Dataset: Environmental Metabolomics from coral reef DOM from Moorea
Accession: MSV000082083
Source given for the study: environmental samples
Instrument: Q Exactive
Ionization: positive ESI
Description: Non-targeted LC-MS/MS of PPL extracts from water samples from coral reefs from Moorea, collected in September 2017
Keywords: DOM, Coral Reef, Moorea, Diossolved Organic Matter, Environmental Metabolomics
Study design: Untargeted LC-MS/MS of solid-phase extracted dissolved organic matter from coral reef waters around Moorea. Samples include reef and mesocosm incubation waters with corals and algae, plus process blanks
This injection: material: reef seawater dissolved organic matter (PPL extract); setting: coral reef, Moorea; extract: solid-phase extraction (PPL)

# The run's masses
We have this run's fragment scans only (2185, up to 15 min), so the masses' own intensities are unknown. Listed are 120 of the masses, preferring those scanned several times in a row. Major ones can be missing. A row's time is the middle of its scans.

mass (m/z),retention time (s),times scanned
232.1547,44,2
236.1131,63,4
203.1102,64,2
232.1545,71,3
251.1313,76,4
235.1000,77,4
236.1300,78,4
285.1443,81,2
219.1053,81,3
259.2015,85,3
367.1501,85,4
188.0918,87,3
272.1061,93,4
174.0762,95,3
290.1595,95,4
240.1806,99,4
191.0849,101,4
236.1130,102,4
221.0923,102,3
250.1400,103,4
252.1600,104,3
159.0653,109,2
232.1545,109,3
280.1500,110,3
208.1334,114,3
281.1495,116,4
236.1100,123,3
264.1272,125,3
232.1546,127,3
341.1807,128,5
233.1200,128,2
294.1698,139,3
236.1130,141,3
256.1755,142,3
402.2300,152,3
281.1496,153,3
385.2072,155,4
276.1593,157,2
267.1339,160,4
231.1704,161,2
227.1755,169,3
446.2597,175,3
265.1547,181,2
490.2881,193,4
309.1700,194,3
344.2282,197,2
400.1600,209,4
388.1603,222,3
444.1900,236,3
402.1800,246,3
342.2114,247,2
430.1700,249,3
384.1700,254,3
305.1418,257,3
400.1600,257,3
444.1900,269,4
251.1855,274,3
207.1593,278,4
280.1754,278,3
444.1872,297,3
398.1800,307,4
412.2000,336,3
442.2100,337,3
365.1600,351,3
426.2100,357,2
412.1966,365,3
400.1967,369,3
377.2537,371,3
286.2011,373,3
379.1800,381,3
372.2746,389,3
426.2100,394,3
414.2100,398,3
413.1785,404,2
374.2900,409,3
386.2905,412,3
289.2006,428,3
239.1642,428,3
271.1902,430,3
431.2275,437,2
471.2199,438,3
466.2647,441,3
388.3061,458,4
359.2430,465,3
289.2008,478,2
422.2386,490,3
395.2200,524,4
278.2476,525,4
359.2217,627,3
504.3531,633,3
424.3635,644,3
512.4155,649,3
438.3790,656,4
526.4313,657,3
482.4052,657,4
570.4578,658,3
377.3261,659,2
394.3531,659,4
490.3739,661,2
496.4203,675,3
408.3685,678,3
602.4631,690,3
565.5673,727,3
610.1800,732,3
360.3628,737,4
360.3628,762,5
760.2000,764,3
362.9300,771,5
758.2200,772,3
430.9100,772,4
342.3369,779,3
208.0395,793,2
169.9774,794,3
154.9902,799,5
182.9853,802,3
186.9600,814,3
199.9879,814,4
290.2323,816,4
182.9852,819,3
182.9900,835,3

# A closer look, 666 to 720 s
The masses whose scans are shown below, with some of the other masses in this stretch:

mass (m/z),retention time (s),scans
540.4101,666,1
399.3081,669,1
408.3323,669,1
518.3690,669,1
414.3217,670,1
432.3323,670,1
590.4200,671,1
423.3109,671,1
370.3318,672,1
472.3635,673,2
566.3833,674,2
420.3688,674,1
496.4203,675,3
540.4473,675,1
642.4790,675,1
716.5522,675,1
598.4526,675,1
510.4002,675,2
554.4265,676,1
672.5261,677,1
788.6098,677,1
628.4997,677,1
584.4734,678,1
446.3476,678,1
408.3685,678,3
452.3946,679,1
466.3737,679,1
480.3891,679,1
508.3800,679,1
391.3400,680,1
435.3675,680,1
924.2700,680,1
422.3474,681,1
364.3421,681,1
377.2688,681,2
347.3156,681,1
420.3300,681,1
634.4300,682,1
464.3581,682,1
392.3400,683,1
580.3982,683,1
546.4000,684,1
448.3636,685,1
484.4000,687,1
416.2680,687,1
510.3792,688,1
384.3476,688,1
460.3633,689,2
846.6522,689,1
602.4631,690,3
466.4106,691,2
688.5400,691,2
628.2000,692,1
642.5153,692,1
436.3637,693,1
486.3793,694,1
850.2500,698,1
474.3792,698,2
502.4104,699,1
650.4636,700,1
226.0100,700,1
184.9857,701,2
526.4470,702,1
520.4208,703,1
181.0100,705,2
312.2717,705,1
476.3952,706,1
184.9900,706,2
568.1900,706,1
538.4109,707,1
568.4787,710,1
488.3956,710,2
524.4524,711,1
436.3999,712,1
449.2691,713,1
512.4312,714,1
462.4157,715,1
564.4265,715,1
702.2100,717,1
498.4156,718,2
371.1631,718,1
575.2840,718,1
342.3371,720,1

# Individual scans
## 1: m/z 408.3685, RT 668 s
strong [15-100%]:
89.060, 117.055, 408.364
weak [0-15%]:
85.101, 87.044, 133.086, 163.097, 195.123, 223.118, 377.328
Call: Ion C22H50NO5+, likely [M+NH4]+ of C22H46O5; structure open. Estimated probability 0.79. Class: Organooxygen compounds. This scan alone may not settle the call.
Assigned peaks: 85.101 C6H13+; 87.044 C4H7O2+; 117.055 C5H9O3+; 163.097 C7H15O4+; 195.123 C8H19O5+; 408.364 precursor
Structure candidates for C22H46O5 [M+NH4]+, most likely first: 24% 2-[2-[2-(2-tetradecoxyethoxy)ethoxy]ethoxy]ethanol, CCCCCCCCCCCCCCOCCOCCOCCOCCO; 76% not listed

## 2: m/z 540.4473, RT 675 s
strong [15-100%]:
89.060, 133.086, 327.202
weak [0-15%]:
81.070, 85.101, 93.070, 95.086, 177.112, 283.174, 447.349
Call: [M+NH4]+ of C28H58O8; a weak lead is CCCCCCCCCCCCCCOCCOCCOCCOCCOCCOCCOCCO or something close to it. Estimated probability 0.59. Class: Organooxygen compounds.
Assigned peaks: 85.101 C6H13+; 327.202 C14H31O8+

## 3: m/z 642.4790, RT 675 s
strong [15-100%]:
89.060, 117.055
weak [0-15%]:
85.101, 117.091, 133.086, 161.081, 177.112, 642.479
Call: [M+NH4]+ of C32H64O11; a weak lead is CCCCCCCCCCCCCOCCOCCOCCOCCOCCOCCOCCOCCOCC(=O)OC or something close to it. Estimated probability 0.57. Class: Carboxylic acids and derivatives.
Assigned peaks: 85.101 C6H13+; 89.060 C4H9O2+; 117.055 C5H9O3+; 117.091 C6H13O2+; 133.086 C6H13O3+; 161.081 C7H13O4+; 642.479 precursor

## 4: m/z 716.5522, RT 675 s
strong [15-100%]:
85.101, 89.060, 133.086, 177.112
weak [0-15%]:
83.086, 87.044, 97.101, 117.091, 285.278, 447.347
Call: [M+NH4]+ of C36H74O12; a weak lead is CCCCCCCCCCCCCCOCCOCCOCCOCCOCCOCCOCCOCCOCCOCCOCCO or something close to it. Estimated probability 0.69. Class: Organooxygen compounds.
Assigned peaks: 83.086 C6H11+; 85.101 C6H13+; 87.044 C4H7O2+; 89.060 C4H9O2+; 97.101 C7H13+; 117.091 C6H13O2+; 133.086 C6H13O3+; 177.112 C8H17O4+; 285.278 C18H37O2+

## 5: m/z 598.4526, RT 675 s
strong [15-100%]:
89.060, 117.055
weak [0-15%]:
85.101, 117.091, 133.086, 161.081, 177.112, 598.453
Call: [M+NH4]+ of C30H60O10; a weak lead is CCCCCCCCCCCCCOCCOCCOCCOCCOCCOCCOCCOCC(=O)OC or something close to it. Estimated probability 0.62. Class: Carboxylic acids and derivatives.
Assigned peaks: 85.101 C6H13+; 89.060 C4H9O2+; 117.055 C5H9O3+; 133.086 C6H13O3+; 161.081 C7H13O4+; 598.453 precursor

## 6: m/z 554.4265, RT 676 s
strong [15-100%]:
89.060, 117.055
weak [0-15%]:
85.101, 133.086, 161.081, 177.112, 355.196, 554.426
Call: [M+NH4]+ of C28H56O9; a weak lead is CCCCCCCCCCCCCOCCOCCOCCOCCOCCOCCOCC(=O)OC or something close to it. Estimated probability 0.65. Class: Carboxylic acids and derivatives.
Assigned peaks: 85.101 C6H13+; 89.060 C4H9O2+; 117.055 C5H9O3+; 133.086 C6H13O3+; 161.081 C7H13O4+; 554.426 precursor

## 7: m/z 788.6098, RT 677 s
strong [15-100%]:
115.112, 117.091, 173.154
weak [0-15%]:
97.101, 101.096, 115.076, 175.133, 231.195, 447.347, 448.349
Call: Ion C40H86NO13+, likely [M+NH4]+ of C40H82O13; structure open. Estimated probability 0.88. Class: Organooxygen compounds.
Assigned peaks: 97.101 C7H13+; 101.096 C6H13O+; 115.076 C6H11O2+; 115.112 C7H15O+; 117.091 C6H13O2+; 173.154 C10H21O2+; 175.133 C9H19O3+; 231.195 C13H27O3+
Structure candidates for C40H82O13 [M+NH4]+, most likely first: 49% CCCCOCC(C)OCC(C)OCC(C)OCC(C)OCC(C)OCC(C)OCC(C)OCC(C)OCC(C)OCC(C)OCC(C)OCC(C)O; 15% CCCCOC(C)COC(C)COC(C)COC(C)COC(C)COC(C)COC(C)COC(C)COC(C)COC(C)COC(C)COC(C)CO; 36% not listed

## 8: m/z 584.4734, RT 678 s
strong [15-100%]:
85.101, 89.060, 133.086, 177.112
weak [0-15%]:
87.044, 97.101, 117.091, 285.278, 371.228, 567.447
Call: [M+NH4]+ of C30H62O9; a weak lead is CCCCCCCCCCCCCCOCCOCCOCCOCCOCCOCCOCCOCCO or something close to it. Estimated probability 0.65. Class: Organooxygen compounds.
Assigned peaks: 85.101 C6H13+; 87.044 C4H7O2+; 89.060 C4H9O2+; 97.101 C7H13+; 117.091 C6H13O2+; 133.086 C6H13O3+; 177.112 C8H17O4+; 285.278 C18H37O2+; 371.228 C16H35O9+; 567.447 C30H63O9+ (NH3 lost)

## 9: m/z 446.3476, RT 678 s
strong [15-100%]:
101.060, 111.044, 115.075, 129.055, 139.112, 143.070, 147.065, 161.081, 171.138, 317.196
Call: [M+NH4]+ of C24H44O6; a weak lead is 6-(2-hexadecanoyloxyethoxy)-6-oxohexanoic acid, CCCCCCCCCCCCCCCC(=O)OCCOC(=O)CCCCC(=O)O or something close to it. Estimated probability 0.51. Class: Fatty Acyls.
Assigned peaks: 101.060 C5H9O2+; 111.044 C6H7O2+; 115.075 C6H11O2+; 129.055 C6H9O3+; 139.112 C9H15O+; 143.070 C7H11O3+; 147.065 C6H11O4+; 161.081 C7H13O4+; 171.138 C10H19O2+; 317.196 C16H29O6+

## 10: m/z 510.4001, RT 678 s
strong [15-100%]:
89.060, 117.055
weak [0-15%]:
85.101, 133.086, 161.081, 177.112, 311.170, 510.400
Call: [M+NH4]+ of C26H52O8; a weak lead is CCCCCCCCCCCCCOCCOCCOCCOCCOCCOCC(=O)OC or something close to it. Estimated probability 0.52. Class: Carboxylic acids and derivatives.
Assigned peaks: 85.101 C6H13+; 89.060 C4H9O2+; 117.055 C5H9O3+; 133.086 C6H13O3+; 161.081 C7H13O4+; 311.170 C13H27O8+; 510.400 precursor

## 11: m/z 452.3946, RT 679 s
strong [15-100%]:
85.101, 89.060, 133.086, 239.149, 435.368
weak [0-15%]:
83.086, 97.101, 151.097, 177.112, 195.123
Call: [M+NH4]+ of C24H50O6; probably CCCCCCCCCCCCCCOCCOCCOCCOCCOCCO or a near isomer. Estimated probability 0.73. Class: Organooxygen compounds.
Assigned peaks: 85.101 C6H13+; 151.097 C6H15O4+; 239.149 C10H23O6+; 435.368 C24H51O6+ (NH3 lost)

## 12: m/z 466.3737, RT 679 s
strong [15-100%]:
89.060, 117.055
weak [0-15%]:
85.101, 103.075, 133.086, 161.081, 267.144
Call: [M+NH4]+ of C24H48O7; a weak lead is CCCCCCCCCCCCCOCCOCCOCCOCCOCC(=O)OC or something close to it. Estimated probability 0.62. Class: Carboxylic acids and derivatives.
Assigned peaks: 85.101 C6H13+; 103.075 C5H11O2+; 117.055 C5H9O3+; 161.081 C7H13O4+; 267.144 C11H23O7+

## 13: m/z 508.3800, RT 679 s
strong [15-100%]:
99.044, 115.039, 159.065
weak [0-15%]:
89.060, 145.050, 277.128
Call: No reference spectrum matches. Formula: undetermined. Fragments with one fitting formula: 159.065 C7H11O4+, 115.039 C5H7O3+, 99.044 C5H7O2+, 89.060 C4H9O2+.

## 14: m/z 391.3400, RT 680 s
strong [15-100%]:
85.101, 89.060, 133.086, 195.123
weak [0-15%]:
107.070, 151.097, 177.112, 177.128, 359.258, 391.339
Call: [M+H]+ of C22H46O5; a weak lead is 2-[2-[2-(2-tetradecoxyethoxy)ethoxy]ethoxy]ethanol, CCCCCCCCCCCCCCOCCOCCOCCOCCO or something close to it. Estimated probability 0.61. Class: Organooxygen compounds.
Assigned peaks: 85.101 C6H13+; 107.070 C4H11O3+; 151.097 C6H15O4+; 195.123 C8H19O5+; 391.339 precursor

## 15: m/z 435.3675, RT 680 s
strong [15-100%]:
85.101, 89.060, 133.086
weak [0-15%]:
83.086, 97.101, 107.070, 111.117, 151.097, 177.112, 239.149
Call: Appears at about the same time as scan 11, and together they fit one molecule, C24H50O6, as [M+NH4]+ there and [M+H]+ here. [M+H]+ of C24H50O6; a weak lead is CCCCCCCCCCCCCCOCCOCCOCCOCCOCCO or something close to it. Estimated probability 0.57. Class: Organooxygen compounds.
Assigned peaks: 85.101 C6H13+; 97.101 C7H13+; 107.070 C4H11O3+; 239.149 C10H23O6+

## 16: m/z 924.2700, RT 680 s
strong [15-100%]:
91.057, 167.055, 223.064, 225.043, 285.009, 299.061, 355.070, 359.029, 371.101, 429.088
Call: Reads as siloxane background ion. Estimated probability 0.95.

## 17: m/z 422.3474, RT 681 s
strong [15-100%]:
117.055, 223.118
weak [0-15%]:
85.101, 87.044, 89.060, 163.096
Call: [M+NH4]+ of C22H44O6; a weak lead is methyl 2-[2-[2-(2-tridecoxyethoxy)ethoxy]ethoxy]acetate, CCCCCCCCCCCCCOCCOCCOCCOCC(=O)OC or something close to it. Estimated probability 0.62. Class: Carboxylic acids and derivatives.
Assigned peaks: 85.101 C6H13+; 87.044 C4H7O2+; 117.055 C5H9O3+; 163.096 C7H15O4+; 223.118 C9H19O6+

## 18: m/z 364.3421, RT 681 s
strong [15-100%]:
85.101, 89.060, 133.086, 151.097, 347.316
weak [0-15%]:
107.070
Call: [M+NH4]+ of C20H42O4; a weak lead is 2-[2-(2-tetradecoxyethoxy)ethoxy]ethanol, CCCCCCCCCCCCCCOCCOCCOCCO or something close to it. Estimated probability 0.61. Class: Organooxygen compounds.
Assigned peaks: 85.101 C6H13+; 107.070 C4H11O3+; 151.097 C6H15O4+; 347.316 C20H43O4+ (NH3 lost)

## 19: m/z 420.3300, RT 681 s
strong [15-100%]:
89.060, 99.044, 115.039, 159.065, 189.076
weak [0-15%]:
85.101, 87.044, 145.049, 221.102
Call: Tentative composition C22H46NO6+. This scan alone may not settle the call. Estimated probability 0.51.
Assigned peaks: 85.101 C6H13+; 87.044 C4H7O2+; 99.044 C5H7O2+; 115.039 C5H7O3+; 159.065 C7H11O4+; 189.076 C8H13O5+; 221.102 C9H17O6+

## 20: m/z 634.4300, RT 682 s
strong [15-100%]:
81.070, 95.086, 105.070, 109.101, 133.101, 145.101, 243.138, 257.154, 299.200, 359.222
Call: Ion C36H60NO8+, likely [M+NH4]+ of C36H56O8; structure open. Estimated probability 0.97. Class: Prenol lipids.
Assigned peaks: 81.070 C6H9+; 95.086 C7H11+; 105.070 C8H9+; 109.101 C8H13+; 133.101 C10H13+; 145.101 C11H13+; 243.138 C16H19O2+; 257.154 C17H21O2+; 299.200 C20H27O2+; 359.222 C22H31O4+

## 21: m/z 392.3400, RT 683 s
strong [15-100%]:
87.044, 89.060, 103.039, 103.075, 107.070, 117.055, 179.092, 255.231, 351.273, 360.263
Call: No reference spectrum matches. Formula: undetermined. Fragments with one fitting formula: 117.055 C5H9O3+, 107.070 C4H11O3+, 103.075 C5H11O2+, 103.039 C4H7O3+, 89.060 C4H9O2+, 87.044 C4H7O2+. Possible markers: 89.060 (polyethylene glycol unit).

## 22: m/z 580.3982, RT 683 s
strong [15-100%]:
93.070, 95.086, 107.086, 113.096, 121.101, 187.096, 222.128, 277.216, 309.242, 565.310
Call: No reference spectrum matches. Ranked ion formulas (unconfirmed): C29H59NO8P+ 0.46; C36H54NO5+ 0.10. Fragments with one fitting formula: 121.101 C9H13+, 113.096 C7H13O+, 107.086 C8H11+, 95.086 C7H11+, 93.070 C7H9+.

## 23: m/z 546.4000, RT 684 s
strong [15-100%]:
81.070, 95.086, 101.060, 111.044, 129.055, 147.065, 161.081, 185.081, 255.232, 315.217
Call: Tentative composition C29H56NO8+.
Assigned peaks: 81.070 C6H9+; 95.086 C7H11+; 101.060 C5H9O2+; 111.044 C6H7O2+; 129.055 C6H9O3+; 147.065 C6H11O4+; 161.081 C7H13O4+; 185.081 C9H13O4+; 255.232 C16H31O2+; 315.217 C17H31O5+

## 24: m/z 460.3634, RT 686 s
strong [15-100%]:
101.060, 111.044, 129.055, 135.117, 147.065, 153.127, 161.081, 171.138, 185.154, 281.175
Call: Ion C25H50NO6+, likely [M+NH4]+ of C25H46O6; structure open. Estimated probability 0.97. Class: Fatty Acyls.
Assigned peaks: 101.060 C5H9O2+; 111.044 C6H7O2+; 129.055 C6H9O3+; 135.117 C10H15+; 147.065 C6H11O4+; 153.127 C10H17O+; 161.081 C7H13O4+; 171.138 C10H19O2+; 185.154 C11H21O2+

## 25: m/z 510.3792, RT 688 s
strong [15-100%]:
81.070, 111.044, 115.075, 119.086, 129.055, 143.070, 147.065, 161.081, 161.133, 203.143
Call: Tentative composition C29H52NO6+. Estimated probability 0.89.
Assigned peaks: 81.070 C6H9+; 111.044 C6H7O2+; 115.075 C6H11O2+; 119.086 C9H11+; 129.055 C6H9O3+; 143.070 C7H11O3+; 147.065 C6H11O4+; 161.081 C7H13O4+; 161.133 C12H17+; 203.143 C14H19O+

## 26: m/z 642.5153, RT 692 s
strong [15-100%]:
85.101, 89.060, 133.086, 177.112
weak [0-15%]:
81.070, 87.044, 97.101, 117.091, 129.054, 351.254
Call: Ion C33H72NO10+, likely [M+NH4]+ of C33H68O10; structure open. Estimated probability 0.95. Class: Organooxygen compounds.
Assigned peaks: 81.070 C6H9+; 85.101 C6H13+; 87.044 C4H7O2+; 89.060 C4H9O2+; 97.101 C7H13+; 117.091 C6H13O2+; 129.054 C6H9O3+; 133.086 C6H13O3+; 177.112 C8H17O4+; 351.254 C21H35O4+
Structure candidates for C33H68O10 [M+NH4]+, most likely first: 51% CCCCCCCCCCCCCCCOCCOCCOCCOCCOCCOCCOCCOCCOCCO; 49% not listed

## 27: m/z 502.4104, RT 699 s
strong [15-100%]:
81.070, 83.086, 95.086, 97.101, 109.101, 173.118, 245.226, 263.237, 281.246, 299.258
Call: Ion C28H56NO6+, likely [M+NH4]+ of C28H52O6; structure open. Estimated probability 0.94.
Assigned peaks: 81.070 C6H9+; 83.086 C6H11+; 95.086 C7H11+; 97.101 C7H13+; 109.101 C8H13+; 173.118 C9H17O3+; 245.226 C18H29+; 263.237 C18H31O+; 299.258 C18H35O3+

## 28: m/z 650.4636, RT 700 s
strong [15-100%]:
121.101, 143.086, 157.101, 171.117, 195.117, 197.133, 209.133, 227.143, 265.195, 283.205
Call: Ion C37H64NO8+, likely [M+NH4]+ of C37H60O8; structure open. Estimated probability 0.95.
Assigned peaks: 121.101 C9H13+; 143.086 C11H11+; 157.101 C12H13+; 171.117 C13H15+; 195.117 C15H15+; 197.133 C15H17+; 209.133 C16H17+; 227.143 C16H19O+; 265.195 C20H25+; 283.205 C20H27O+

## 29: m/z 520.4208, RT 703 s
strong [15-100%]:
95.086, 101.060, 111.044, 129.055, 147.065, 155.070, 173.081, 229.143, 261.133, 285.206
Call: Ion C28H58NO7+, likely [M+NH4]+ of C28H54O7; structure open. Estimated probability 0.98.
Assigned peaks: 95.086 C7H11+; 101.060 C5H9O2+; 111.044 C6H7O2+; 129.055 C6H9O3+; 147.065 C6H11O4+; 155.070 C8H11O3+; 173.081 C8H13O4+; 229.143 C12H21O4+; 261.133 C12H21O6+; 285.206 C16H29O4+

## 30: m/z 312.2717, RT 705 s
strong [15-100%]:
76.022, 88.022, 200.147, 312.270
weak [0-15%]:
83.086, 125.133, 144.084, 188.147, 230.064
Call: Tentative composition C19H38NS+. Estimated probability 0.86.
Assigned peaks: 76.022 C2H6NS+; 83.086 C6H11+; 88.022 C3H6NS+; 125.133 C9H17+; 188.147 C10H22NS+; 200.147 C11H22NS+; 312.270 precursor

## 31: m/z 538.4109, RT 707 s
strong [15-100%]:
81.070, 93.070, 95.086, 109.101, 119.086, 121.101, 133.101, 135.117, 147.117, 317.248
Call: Composition C31H56NO6+; not identified further. Estimated probability 0.98.
Assigned peaks: 81.070 C6H9+; 93.070 C7H9+; 95.086 C7H11+; 109.101 C8H13+; 119.086 C9H11+; 121.101 C9H13+; 133.101 C10H13+; 135.117 C10H15+; 147.117 C11H15+; 317.248 C21H33O2+

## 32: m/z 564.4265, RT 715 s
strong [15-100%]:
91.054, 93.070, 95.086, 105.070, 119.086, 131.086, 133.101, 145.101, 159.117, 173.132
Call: Composition C33H58NO6+; not identified further. Estimated probability 0.98.
Assigned peaks: 91.054 C7H7+; 93.070 C7H9+; 95.086 C7H11+; 105.070 C8H9+; 119.086 C9H11+; 131.086 C10H11+; 133.101 C10H13+; 145.101 C11H13+; 159.117 C12H15+; 173.132 C13H17+

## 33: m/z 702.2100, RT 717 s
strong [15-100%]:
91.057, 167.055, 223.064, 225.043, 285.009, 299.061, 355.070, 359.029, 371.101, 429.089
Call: Reads as siloxane background ion. Estimated probability 0.95.

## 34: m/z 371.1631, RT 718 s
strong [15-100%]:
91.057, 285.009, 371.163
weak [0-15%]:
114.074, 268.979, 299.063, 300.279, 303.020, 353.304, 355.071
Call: Reads as siloxane background ion. Estimated probability 0.95.

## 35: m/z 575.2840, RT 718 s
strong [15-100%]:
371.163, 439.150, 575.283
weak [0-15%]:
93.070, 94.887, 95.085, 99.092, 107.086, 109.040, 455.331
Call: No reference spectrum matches. Formula: undetermined. Fragments with one fitting formula: 109.040 C5H5N2O+, 107.086 C8H11+, 99.092 C5H11N2+, 95.085 C7H11+, 93.070 C7H9+.

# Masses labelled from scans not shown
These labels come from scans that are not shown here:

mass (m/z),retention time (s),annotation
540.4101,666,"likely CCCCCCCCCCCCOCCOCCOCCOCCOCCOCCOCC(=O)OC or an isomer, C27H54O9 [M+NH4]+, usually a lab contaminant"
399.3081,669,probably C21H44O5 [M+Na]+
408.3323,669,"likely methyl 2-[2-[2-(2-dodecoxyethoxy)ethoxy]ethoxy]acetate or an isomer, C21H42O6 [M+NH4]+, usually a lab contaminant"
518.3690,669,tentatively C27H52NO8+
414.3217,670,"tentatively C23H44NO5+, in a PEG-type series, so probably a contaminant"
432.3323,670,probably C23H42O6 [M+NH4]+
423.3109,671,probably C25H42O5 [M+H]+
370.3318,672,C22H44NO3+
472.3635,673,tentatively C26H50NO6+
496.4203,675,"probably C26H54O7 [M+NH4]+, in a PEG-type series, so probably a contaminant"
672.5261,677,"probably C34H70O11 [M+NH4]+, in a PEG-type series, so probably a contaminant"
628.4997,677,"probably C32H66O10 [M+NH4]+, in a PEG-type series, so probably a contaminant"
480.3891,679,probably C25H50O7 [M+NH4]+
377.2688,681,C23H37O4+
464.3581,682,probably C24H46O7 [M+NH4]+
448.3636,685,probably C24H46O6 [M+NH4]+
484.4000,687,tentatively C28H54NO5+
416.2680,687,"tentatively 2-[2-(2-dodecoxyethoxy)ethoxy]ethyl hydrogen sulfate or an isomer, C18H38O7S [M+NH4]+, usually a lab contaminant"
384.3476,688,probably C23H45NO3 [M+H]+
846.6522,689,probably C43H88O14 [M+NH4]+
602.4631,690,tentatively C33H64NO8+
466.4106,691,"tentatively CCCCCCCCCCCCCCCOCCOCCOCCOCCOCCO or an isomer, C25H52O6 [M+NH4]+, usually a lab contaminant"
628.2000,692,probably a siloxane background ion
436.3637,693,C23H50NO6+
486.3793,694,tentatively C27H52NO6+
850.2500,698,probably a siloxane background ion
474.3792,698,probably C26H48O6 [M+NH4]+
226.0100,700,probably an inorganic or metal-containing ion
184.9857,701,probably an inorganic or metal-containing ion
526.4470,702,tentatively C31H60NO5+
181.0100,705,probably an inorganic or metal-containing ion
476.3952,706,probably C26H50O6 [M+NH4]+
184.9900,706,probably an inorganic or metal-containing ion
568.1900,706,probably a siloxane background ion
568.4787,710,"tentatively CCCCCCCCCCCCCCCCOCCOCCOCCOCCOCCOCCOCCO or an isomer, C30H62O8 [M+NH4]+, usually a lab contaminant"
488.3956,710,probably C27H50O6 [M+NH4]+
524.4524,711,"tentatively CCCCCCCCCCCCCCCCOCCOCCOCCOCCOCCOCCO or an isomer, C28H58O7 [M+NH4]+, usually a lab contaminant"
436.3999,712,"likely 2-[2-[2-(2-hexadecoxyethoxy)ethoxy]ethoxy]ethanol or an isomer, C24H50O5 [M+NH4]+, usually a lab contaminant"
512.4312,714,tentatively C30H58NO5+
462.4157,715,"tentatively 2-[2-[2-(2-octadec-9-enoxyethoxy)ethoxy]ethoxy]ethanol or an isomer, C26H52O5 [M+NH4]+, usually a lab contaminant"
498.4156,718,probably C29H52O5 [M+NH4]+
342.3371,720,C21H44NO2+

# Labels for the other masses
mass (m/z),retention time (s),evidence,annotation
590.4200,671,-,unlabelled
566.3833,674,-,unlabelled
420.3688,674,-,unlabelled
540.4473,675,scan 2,"tentatively CCCCCCCCCCCCCCOCCOCCOCCOCCOCCOCCOCCO or an isomer, C28H58O8 [M+NH4]+, usually a lab contaminant"
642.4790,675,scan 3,"tentatively CCCCCCCCCCCCCOCCOCCOCCOCCOCCOCCOCCOCCOCC(=O)OC or an isomer, C32H64O11 [M+NH4]+, usually a lab contaminant"
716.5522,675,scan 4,"tentatively CCCCCCCCCCCCCCOCCOCCOCCOCCOCCOCCOCCOCCOCCOCCOCCO or an isomer, C36H74O12 [M+NH4]+, usually a lab contaminant"
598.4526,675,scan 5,"tentatively CCCCCCCCCCCCCOCCOCCOCCOCCOCCOCCOCCOCC(=O)OC or an isomer, C30H60O10 [M+NH4]+, usually a lab contaminant"
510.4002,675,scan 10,"tentatively CCCCCCCCCCCCCOCCOCCOCCOCCOCCOCC(=O)OC or an isomer, C26H52O8 [M+NH4]+, usually a lab contaminant"
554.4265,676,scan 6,"tentatively CCCCCCCCCCCCCOCCOCCOCCOCCOCCOCCOCC(=O)OC or an isomer, C28H56O9 [M+NH4]+, usually a lab contaminant"
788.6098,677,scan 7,probably C40H82O13 [M+NH4]+
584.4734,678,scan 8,"tentatively CCCCCCCCCCCCCCOCCOCCOCCOCCOCCOCCOCCOCCO or an isomer, C30H62O9 [M+NH4]+, usually a lab contaminant"
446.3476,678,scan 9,"tentatively 6-(2-hexadecanoyloxyethoxy)-6-oxohexanoic acid or an isomer, C24H44O6 [M+NH4]+"
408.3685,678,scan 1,"probably C22H46O5 [M+NH4]+, in a PEG-type series, so probably a contaminant"
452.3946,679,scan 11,"likely CCCCCCCCCCCCCCOCCOCCOCCOCCOCCO or an isomer, C24H50O6 [M+NH4]+, usually a lab contaminant"
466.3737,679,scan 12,"tentatively CCCCCCCCCCCCCOCCOCCOCCOCCOCC(=O)OC or an isomer, C24H48O7 [M+NH4]+, usually a lab contaminant"
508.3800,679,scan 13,unlabelled
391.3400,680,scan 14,"tentatively 2-[2-[2-(2-tetradecoxyethoxy)ethoxy]ethoxy]ethanol or an isomer, C22H46O5 [M+H]+, usually a lab contaminant"
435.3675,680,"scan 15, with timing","probably [M+H]+ of the molecule that gives 452.3946 (likely CCCCCCCCCCCCCCOCCOCCOCCOCCOCCO or an isomer), usually a lab contaminant"
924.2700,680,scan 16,probably a siloxane background ion
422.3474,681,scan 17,"tentatively methyl 2-[2-[2-(2-tridecoxyethoxy)ethoxy]ethoxy]acetate or an isomer, C22H44O6 [M+NH4]+, usually a lab contaminant"
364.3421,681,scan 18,"tentatively 2-[2-(2-tetradecoxyethoxy)ethoxy]ethanol or an isomer, C20H42O4 [M+NH4]+, usually a lab contaminant"
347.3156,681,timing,"probably [M+H]+ of the molecule that gives 364.3421 (tentatively 2-[2-(2-tetradecoxyethoxy)ethoxy]ethanol or an isomer), usually a lab contaminant"
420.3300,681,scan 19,tentatively C22H46NO6+
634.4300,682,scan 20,probably C36H56O8 [M+NH4]+
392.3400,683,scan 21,unlabelled
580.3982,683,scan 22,unlabelled
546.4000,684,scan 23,tentatively C29H56NO8+
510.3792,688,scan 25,tentatively C29H52NO6+
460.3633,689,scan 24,probably C25H46O6 [M+NH4]+
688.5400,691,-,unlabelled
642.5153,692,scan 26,probably C33H68O10 [M+NH4]+
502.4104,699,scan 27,probably C28H52O6 [M+NH4]+
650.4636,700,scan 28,probably C37H60O8 [M+NH4]+
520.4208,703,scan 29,probably C28H54O7 [M+NH4]+
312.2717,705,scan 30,tentatively C19H38NS+
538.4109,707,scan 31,C31H56NO6+
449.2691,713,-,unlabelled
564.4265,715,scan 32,C33H58NO6+
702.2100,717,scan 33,probably a siloxane background ion
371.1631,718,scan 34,probably a siloxane background ion
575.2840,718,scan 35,unlabelled

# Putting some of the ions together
- At 679 s, 2 masses probably come from one molecule, likely CCCCCCCCCCCCCCOCCOCCOCCOCCOCCO or an isomer (C24H50O6), usually a lab contaminant: 452.3946 [M+NH4]+ and 435.3675 [M+H]+.
- At 681 s, 2 masses probably come from one molecule, tentatively 2-[2-(2-tetradecoxyethoxy)ethoxy]ethanol or an isomer (C20H42O4), usually a lab contaminant: 364.3421 [M+NH4]+ and 347.3156 [M+H]+.